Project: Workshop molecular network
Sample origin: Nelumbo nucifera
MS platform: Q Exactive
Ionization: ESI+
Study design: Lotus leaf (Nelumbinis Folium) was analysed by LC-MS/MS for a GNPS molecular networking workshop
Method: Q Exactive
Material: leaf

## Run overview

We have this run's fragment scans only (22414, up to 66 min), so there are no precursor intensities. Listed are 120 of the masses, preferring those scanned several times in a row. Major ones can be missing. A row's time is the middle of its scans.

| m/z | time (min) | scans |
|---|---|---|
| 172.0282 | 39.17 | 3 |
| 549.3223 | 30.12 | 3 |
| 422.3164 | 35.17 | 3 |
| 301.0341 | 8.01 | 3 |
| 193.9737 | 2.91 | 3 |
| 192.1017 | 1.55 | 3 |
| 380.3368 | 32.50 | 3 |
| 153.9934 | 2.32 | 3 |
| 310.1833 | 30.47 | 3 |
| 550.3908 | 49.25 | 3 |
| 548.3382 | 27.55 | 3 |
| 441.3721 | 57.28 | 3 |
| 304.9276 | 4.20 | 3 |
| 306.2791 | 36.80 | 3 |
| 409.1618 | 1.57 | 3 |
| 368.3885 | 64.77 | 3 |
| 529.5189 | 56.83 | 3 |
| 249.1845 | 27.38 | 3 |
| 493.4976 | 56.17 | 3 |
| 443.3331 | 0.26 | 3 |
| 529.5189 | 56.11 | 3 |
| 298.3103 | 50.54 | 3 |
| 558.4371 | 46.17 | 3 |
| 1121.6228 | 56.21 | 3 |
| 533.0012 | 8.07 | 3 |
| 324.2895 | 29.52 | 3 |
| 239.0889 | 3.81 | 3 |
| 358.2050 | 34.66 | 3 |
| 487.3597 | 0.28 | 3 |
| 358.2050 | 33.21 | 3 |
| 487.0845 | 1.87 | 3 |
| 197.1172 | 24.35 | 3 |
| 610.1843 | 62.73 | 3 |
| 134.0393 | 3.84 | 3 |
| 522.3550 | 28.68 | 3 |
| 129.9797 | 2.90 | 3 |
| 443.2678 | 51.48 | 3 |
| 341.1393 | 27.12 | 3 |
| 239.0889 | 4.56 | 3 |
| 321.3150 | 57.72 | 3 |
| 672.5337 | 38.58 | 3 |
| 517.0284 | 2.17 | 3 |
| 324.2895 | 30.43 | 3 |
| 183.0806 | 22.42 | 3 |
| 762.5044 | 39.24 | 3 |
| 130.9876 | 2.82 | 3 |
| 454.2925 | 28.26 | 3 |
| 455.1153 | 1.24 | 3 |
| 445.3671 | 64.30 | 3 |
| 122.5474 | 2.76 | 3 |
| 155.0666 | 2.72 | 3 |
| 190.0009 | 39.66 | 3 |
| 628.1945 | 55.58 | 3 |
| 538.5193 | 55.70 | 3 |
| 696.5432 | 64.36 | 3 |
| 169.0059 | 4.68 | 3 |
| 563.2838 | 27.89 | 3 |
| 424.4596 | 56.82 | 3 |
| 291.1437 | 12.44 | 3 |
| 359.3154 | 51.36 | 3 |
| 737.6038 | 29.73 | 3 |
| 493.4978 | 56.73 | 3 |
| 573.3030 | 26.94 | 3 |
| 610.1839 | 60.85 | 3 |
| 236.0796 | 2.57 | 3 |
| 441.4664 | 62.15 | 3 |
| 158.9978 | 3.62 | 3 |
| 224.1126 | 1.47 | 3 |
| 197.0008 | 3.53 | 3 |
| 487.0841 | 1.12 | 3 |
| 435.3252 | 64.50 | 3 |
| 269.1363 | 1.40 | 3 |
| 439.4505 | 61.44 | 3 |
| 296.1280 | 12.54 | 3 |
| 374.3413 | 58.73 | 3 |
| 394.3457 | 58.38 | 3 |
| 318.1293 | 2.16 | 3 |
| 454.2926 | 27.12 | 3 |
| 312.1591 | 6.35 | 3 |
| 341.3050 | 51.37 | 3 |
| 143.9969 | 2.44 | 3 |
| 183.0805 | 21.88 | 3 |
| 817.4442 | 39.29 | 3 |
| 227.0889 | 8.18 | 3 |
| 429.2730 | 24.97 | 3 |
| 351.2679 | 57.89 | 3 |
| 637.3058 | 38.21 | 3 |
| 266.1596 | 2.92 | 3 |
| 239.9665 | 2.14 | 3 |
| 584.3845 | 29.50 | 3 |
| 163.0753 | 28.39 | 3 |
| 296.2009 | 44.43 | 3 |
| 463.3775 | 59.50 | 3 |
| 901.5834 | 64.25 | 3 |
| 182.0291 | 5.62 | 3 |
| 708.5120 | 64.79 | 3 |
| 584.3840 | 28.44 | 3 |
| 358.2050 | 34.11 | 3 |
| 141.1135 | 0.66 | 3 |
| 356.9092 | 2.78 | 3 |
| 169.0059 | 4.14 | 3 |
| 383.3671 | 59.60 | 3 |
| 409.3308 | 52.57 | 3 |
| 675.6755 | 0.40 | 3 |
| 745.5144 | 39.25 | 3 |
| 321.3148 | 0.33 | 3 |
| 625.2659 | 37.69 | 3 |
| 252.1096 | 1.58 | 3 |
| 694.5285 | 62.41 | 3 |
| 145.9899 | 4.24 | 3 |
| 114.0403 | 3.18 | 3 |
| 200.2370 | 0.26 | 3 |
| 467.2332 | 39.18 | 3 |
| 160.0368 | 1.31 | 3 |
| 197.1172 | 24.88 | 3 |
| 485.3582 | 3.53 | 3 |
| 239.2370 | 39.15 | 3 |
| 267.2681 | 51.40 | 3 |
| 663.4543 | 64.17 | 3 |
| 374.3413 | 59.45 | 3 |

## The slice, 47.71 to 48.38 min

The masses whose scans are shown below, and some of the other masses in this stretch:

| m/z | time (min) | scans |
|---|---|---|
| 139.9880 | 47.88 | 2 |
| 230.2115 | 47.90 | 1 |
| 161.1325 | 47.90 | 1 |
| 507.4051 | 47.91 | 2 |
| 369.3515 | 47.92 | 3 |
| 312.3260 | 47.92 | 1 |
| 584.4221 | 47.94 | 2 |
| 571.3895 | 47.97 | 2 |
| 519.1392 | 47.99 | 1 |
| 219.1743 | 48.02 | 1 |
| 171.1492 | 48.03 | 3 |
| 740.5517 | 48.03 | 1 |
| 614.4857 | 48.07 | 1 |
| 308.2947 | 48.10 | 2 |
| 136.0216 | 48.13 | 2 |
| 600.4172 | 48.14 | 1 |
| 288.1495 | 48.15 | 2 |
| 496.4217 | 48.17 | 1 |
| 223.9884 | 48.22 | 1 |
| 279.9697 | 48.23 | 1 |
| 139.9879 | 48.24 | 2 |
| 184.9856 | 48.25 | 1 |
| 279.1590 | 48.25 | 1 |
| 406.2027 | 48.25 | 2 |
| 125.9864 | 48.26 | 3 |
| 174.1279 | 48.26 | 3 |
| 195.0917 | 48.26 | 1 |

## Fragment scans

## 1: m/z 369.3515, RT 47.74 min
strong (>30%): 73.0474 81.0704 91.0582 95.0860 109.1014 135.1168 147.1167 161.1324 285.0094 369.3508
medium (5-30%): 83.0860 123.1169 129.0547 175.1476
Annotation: Ion formula C27H45+; adduct and structure open. Likely class: Steroids and steroid derivatives. This scan alone may not settle the call.
Peaks:
- 369.3508 C27H45+ precursor
- 175.1476 C13H19+
- 161.1324 C12H17+
- 147.1167 C11H15+
- 135.1168 C10H15+
- 123.1169 C9H15+
- 109.1014 C8H13+
- 95.0860 C7H11+
- 83.0860 C6H11+
- 81.0704 C6H9+

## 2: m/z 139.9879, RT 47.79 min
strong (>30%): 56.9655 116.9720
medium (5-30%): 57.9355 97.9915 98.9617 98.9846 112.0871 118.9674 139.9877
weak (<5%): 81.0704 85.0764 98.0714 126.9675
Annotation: Likely inorganic or metal-containing ion.

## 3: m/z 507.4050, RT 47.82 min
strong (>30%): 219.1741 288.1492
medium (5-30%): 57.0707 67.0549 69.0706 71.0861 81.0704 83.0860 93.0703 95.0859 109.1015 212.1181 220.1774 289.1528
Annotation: Low-mass fragments fit 109.1015 C8H13+, 95.0859 C7H11+, 93.0703 C7H9+, 83.0860 C6H11+, 81.0704 C6H9+, 71.0861 C5H11+.

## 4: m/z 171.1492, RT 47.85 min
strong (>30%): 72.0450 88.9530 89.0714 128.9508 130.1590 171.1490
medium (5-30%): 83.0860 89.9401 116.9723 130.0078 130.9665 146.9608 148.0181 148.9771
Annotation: Likely formula C9H18N2O ([M+H]+, ion C9H19N2O+).

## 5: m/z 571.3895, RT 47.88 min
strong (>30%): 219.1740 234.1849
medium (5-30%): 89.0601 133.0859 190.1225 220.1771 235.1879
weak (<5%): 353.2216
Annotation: Low-mass fragments fit 133.0859 C6H13O3+, 89.0601 C4H9O2+.

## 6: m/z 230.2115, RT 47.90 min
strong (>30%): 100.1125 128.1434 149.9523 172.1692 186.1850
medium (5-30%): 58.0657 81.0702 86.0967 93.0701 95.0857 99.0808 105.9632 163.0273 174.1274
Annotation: Ion formula probably C13H28NO2+.
Peaks:
- 186.1850 C11H24NO+ loss of C2H4O
- 172.1692 C10H22NO+ loss of C3H6O
- 128.1434 C8H18N+
- 100.1125 C6H14N+
- 99.0808 C6H11O+
- 95.0857 C7H11+
- 93.0701 C7H9+
- 86.0967 C5H12N+
- 81.0702 C6H9+
- 58.0657 C3H8N+

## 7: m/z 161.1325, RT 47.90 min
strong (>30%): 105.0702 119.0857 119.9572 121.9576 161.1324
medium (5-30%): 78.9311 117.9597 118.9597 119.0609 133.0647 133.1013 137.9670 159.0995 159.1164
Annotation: Ion formula C12H17+; adduct and structure open. May be an in-source fragment. Much of the strong signal is not assigned to this ion.

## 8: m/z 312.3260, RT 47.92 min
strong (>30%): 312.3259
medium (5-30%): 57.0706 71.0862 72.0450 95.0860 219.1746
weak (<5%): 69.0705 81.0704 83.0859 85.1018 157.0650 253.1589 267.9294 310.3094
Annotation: Likely formula C20H41NO ([M+H]+, ion C20H42NO+).
Peaks:
- 312.3259 C20H42NO+ precursor
- 95.0860 C7H11+
- 85.1018 C6H13+
- 83.0859 C6H11+
- 81.0704 C6H9+
- 72.0450 C3H6NO+
- 71.0862 C5H11+
- 69.0705 C5H9+
- 57.0706 C4H9+

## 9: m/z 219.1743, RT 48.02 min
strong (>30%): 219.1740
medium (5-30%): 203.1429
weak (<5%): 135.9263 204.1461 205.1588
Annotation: Likely formula C15H22O ([M+H]+, ion C15H23O+).
Peaks:
- 219.1740 C15H23O+ precursor
- 205.1588 C14H21O+ loss of CH2
- 203.1429 C14H19O+ loss of CH4
Chance of each structure for C15H22O [M+H]+:
- 3,4,4a,8,8-pentamethyl-6,7-dihydro-5H-naphthalen-2-one, CC1=C(C)C2(C)CCCC(C)(C)C2=CC1=O (0.10)
- 2,2,3,4,5,6,7-heptamethyl-4H-1-benzofuran, CC1=C2OC(C)(C)C(C)=C2C(C)C(C)=C1C (0.04)
- other (0.86)

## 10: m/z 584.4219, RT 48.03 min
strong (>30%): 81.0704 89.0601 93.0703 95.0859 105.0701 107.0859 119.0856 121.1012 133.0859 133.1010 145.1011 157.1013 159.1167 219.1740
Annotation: Low-mass fragments fit 159.1167 C12H15+, 157.1013 C12H13+, 145.1011 C11H13+, 133.1010 C10H13+, 133.0859 C6H13O3+, 121.1012 C9H13+, 119.0856 C9H11+, 107.0859 C8H11+, 105.0701 C8H9+, 95.0859 C7H11+, 93.0703 C7H9+, 89.0601 C4H9O2+, 81.0704 C6H9+.

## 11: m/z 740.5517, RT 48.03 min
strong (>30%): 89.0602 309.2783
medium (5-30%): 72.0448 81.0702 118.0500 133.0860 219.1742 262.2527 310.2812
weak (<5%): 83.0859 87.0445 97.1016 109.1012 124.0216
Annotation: Likely formula C38H74O12 ([M+NH4]+, ion C38H78NO12+). Likely class: Fatty Acyls.
Peaks:
- 309.2783 C20H37O2+
- 262.2527 C18H32N+
- 219.1742 C15H23O+
- 133.0860 C6H13O3+
- 109.1012 C8H13+
- 97.1016 C7H13+
- 89.0602 C4H9O2+
- 81.0702 C6H9+
Chance of each structure for C38H74O12 [M+NH4]+:
- CCCCCCCCC=CCCCCCCCC(=O)OCCOCCOCCOCCOCCOCCOCCOCCOCCOCCO (in silico) (0.22)
- other (0.78)

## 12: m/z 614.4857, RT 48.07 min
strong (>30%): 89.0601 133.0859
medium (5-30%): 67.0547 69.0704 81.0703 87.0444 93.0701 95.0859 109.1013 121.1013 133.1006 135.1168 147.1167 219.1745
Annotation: Low-mass fragments fit 147.1167 C11H15+, 135.1168 C10H15+, 133.0859 C6H13O3+, 121.1013 C9H13+, 109.1013 C8H13+, 95.0859 C7H11+, 93.0701 C7H9+, 89.0601 C4H9O2+, 87.0444 C4H7O2+, 81.0703 C6H9+, 69.0704 C5H9+, 67.0547 C5H7+.

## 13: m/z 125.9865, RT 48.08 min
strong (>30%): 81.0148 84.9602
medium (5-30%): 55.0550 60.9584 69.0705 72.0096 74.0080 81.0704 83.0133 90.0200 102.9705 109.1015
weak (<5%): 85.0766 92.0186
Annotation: Unknown.

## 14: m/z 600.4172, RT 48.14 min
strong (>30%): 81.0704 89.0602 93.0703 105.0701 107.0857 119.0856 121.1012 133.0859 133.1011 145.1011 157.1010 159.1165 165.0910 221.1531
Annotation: Low-mass fragments fit 159.1165 C12H15+, 157.1010 C12H13+, 145.1011 C11H13+, 133.1011 C10H13+, 133.0859 C6H13O3+, 121.1012 C9H13+, 119.0856 C9H11+, 107.0857 C8H11+, 105.0701 C8H9+, 93.0703 C7H9+, 89.0602 C4H9O2+, 81.0704 C6H9+.

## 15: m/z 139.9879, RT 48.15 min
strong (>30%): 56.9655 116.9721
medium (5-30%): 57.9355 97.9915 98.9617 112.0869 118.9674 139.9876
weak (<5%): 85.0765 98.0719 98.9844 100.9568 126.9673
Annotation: Likely inorganic or metal-containing ion.

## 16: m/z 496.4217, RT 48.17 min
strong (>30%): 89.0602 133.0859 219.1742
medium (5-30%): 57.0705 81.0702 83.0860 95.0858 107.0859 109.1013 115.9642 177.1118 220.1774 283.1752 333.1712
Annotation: Low-mass fragments fit 133.0859 C6H13O3+, 109.1013 C8H13+, 107.0859 C8H11+, 95.0858 C7H11+, 89.0602 C4H9O2+, 83.0860 C6H11+, 81.0702 C6H9+.

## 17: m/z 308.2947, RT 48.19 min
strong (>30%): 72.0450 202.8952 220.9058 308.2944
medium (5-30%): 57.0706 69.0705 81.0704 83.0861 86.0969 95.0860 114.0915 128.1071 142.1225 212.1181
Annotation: Tentatively the lipid FA 18:2 amide of dimethylamine (C20H37NO, [M+H]+).
Peaks:
- 308.2944 C20H38NO+ precursor
- 142.1225 C8H16NO+
- 128.1071 C7H14NO+
- 114.0915 C6H12NO+
- 95.0860 C7H11+
- 86.0969 C5H12N+
- 83.0861 C6H11+
- 81.0704 C6H9+
- 72.0450 C3H6NO+
- 69.0705 C5H9+
- 57.0706 C4H9+

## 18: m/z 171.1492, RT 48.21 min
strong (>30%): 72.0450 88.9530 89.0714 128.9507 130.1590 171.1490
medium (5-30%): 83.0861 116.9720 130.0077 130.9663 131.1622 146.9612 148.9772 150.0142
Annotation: Ion formula probably C9H19N2O+. This scan alone may not settle the call.

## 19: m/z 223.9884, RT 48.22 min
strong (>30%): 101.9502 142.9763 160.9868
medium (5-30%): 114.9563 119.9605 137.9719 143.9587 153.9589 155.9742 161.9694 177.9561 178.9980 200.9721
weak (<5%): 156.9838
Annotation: Likely inorganic or metal-containing ion.

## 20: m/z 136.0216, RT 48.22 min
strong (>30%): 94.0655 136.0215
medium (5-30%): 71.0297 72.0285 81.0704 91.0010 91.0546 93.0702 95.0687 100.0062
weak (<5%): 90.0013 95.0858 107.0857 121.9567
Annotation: Ion formula probably C7H6NS+. This spectrum alone may not be enough to confirm it. Much of the strong signal is not assigned to this ion.

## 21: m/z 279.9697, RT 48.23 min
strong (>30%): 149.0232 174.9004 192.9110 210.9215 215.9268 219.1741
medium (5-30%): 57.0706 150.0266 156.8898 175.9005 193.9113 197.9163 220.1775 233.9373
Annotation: Unassigned.

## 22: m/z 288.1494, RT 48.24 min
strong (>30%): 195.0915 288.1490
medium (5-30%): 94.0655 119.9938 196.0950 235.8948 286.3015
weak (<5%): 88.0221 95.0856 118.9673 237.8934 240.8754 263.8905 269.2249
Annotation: [M+H]+ of C19H17N3; a weak lead is Triphenylguanidine, c1ccc(N=C(Nc2ccccc2)Nc2ccccc2)cc1 or something close to it. Likely class: Benzene and substituted derivatives.
Peaks:
- 288.1490 C19H18N3+ precursor
- 195.0915 C13H11N2+ loss of C6H7N
- 94.0655 C6H8N+
Chance of each structure for C19H17N3 [M+H]+:
- Triphenylguanidine, c1ccc(N=C(Nc2ccccc2)Nc2ccccc2)cc1 (0.35)
- C.I. Basic Red 9, N=C1C=CC(=C(c2ccc(N)cc2)c2ccc(N)cc2)C=C1 (0.03)
- other (0.62)

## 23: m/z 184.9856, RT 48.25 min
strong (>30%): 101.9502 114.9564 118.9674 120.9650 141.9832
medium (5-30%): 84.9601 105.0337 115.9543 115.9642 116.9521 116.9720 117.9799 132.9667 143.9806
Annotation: Likely inorganic or metal-containing ion.

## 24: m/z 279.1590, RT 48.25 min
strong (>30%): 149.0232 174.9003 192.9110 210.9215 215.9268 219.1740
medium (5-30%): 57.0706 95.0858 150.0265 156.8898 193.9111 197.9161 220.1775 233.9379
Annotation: Ion formula C16H23O4+; adduct and structure open. Much of the strong signal is not assigned to this ion.

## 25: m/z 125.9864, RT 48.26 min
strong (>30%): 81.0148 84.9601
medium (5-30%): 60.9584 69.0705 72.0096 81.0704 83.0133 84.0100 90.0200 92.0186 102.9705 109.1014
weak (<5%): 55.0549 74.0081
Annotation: No annotation.

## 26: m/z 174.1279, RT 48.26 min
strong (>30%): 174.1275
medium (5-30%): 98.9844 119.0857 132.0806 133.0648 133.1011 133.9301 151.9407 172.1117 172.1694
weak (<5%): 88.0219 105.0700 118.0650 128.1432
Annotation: Mass differences fit C3H6 to 132.0806, C4H8 to 118.0650. Low-mass fragments fit 133.1011 C10H13+, 132.0806 C9H10N+, 119.0857 C9H11+, 118.0650 C8H8N+, 105.0700 C8H9+.

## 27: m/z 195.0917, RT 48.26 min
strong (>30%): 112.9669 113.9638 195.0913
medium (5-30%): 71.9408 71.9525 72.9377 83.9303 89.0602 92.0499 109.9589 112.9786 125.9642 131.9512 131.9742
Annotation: Ion formula C13H11N2+; adduct and structure open. May be an in-source fragment. Much of the strong signal is not assigned to this ion.

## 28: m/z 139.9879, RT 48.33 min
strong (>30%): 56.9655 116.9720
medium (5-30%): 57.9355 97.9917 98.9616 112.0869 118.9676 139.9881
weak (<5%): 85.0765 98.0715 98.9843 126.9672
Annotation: Likely inorganic or metal-containing ion.

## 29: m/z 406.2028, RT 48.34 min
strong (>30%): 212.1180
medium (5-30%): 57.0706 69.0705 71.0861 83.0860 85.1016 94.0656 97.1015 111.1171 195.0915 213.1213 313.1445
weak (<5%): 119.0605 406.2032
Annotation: Ion formula probably C26H24N5+.
Peaks:
- 406.2032 C26H24N5+ precursor
- 313.1445 C20H17N4+ loss of C6H7N
- 212.1180 C13H14N3+
- 195.0915 C13H11N2+
- 119.0605 C7H7N2+
- 111.1171 C8H15+
- 97.1015 C7H13+
- 94.0656 C6H8N+
- 85.1016 C6H13+
- 83.0860 C6H11+
- 71.0861 C5H11+
- 69.0705 C5H9+
- 57.0706 C4H9+

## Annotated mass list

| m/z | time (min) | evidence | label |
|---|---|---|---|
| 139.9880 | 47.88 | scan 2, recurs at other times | probably an inorganic or metal-containing ion (perhaps background, or a peak's tail) |
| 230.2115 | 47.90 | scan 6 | tentatively C13H28NO2+ |
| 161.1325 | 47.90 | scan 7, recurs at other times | probably C12H17+ (the spectrum may be mixed) (perhaps background, or a peak's tail) |
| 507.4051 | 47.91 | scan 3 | unknown |
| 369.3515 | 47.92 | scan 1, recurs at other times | probably C27H45+ (perhaps background, or a peak's tail) |
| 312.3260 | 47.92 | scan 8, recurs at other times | probably C20H41NO [M+H]+ (perhaps background, or a peak's tail) |
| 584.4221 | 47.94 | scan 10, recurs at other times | unknown (perhaps background, or a peak's tail) |
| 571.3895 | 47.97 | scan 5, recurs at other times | unknown (perhaps background, or a peak's tail) |
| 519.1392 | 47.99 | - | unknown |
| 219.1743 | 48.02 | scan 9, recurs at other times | probably C15H22O [M+H]+ (perhaps background, or a peak's tail) |
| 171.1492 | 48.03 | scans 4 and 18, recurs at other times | probably C9H18N2O [M+H]+ (perhaps background, or a peak's tail) |
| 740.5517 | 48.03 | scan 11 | probably C38H74O12 [M+NH4]+ |
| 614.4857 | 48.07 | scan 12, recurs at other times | unknown (perhaps background, or a peak's tail) |
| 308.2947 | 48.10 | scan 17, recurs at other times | tentatively FA 18:2 amide of dimethylamine, C20H37NO [M+H]+ (perhaps background, or a peak's tail) |
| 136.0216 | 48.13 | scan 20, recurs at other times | tentatively C7H6NS+ (the spectrum may be mixed) (perhaps background, or a peak's tail) |
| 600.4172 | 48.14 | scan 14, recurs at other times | unknown (perhaps background, or a peak's tail) |
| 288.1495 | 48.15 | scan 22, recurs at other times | tentatively Triphenylguanidine or an isomer, C19H17N3 [M+H]+, usually a lab contaminant (perhaps background, or a peak's tail) |
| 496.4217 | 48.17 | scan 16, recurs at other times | unknown (perhaps background, or a peak's tail) |
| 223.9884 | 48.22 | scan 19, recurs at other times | probably an inorganic or metal-containing ion (perhaps background, or a peak's tail) |
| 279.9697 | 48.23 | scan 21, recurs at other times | unknown (perhaps background, or a peak's tail) |
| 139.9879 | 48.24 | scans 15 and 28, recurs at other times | probably an inorganic or metal-containing ion (perhaps background, or a peak's tail) |
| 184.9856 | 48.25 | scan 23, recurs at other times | probably an inorganic or metal-containing ion (perhaps background, or a peak's tail) |
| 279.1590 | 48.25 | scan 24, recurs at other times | probably C16H23O4+ (the spectrum may be mixed) (perhaps background, or a peak's tail) |
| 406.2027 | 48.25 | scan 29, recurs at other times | tentatively C26H24N5+ (perhaps background, or a peak's tail) |
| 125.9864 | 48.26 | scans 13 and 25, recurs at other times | unknown (perhaps background, or a peak's tail) |
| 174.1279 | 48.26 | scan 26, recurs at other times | unknown (perhaps background, or a peak's tail) |
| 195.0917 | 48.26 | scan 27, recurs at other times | probably C13H11N2+ (the spectrum may be mixed) (perhaps background, or a peak's tail) |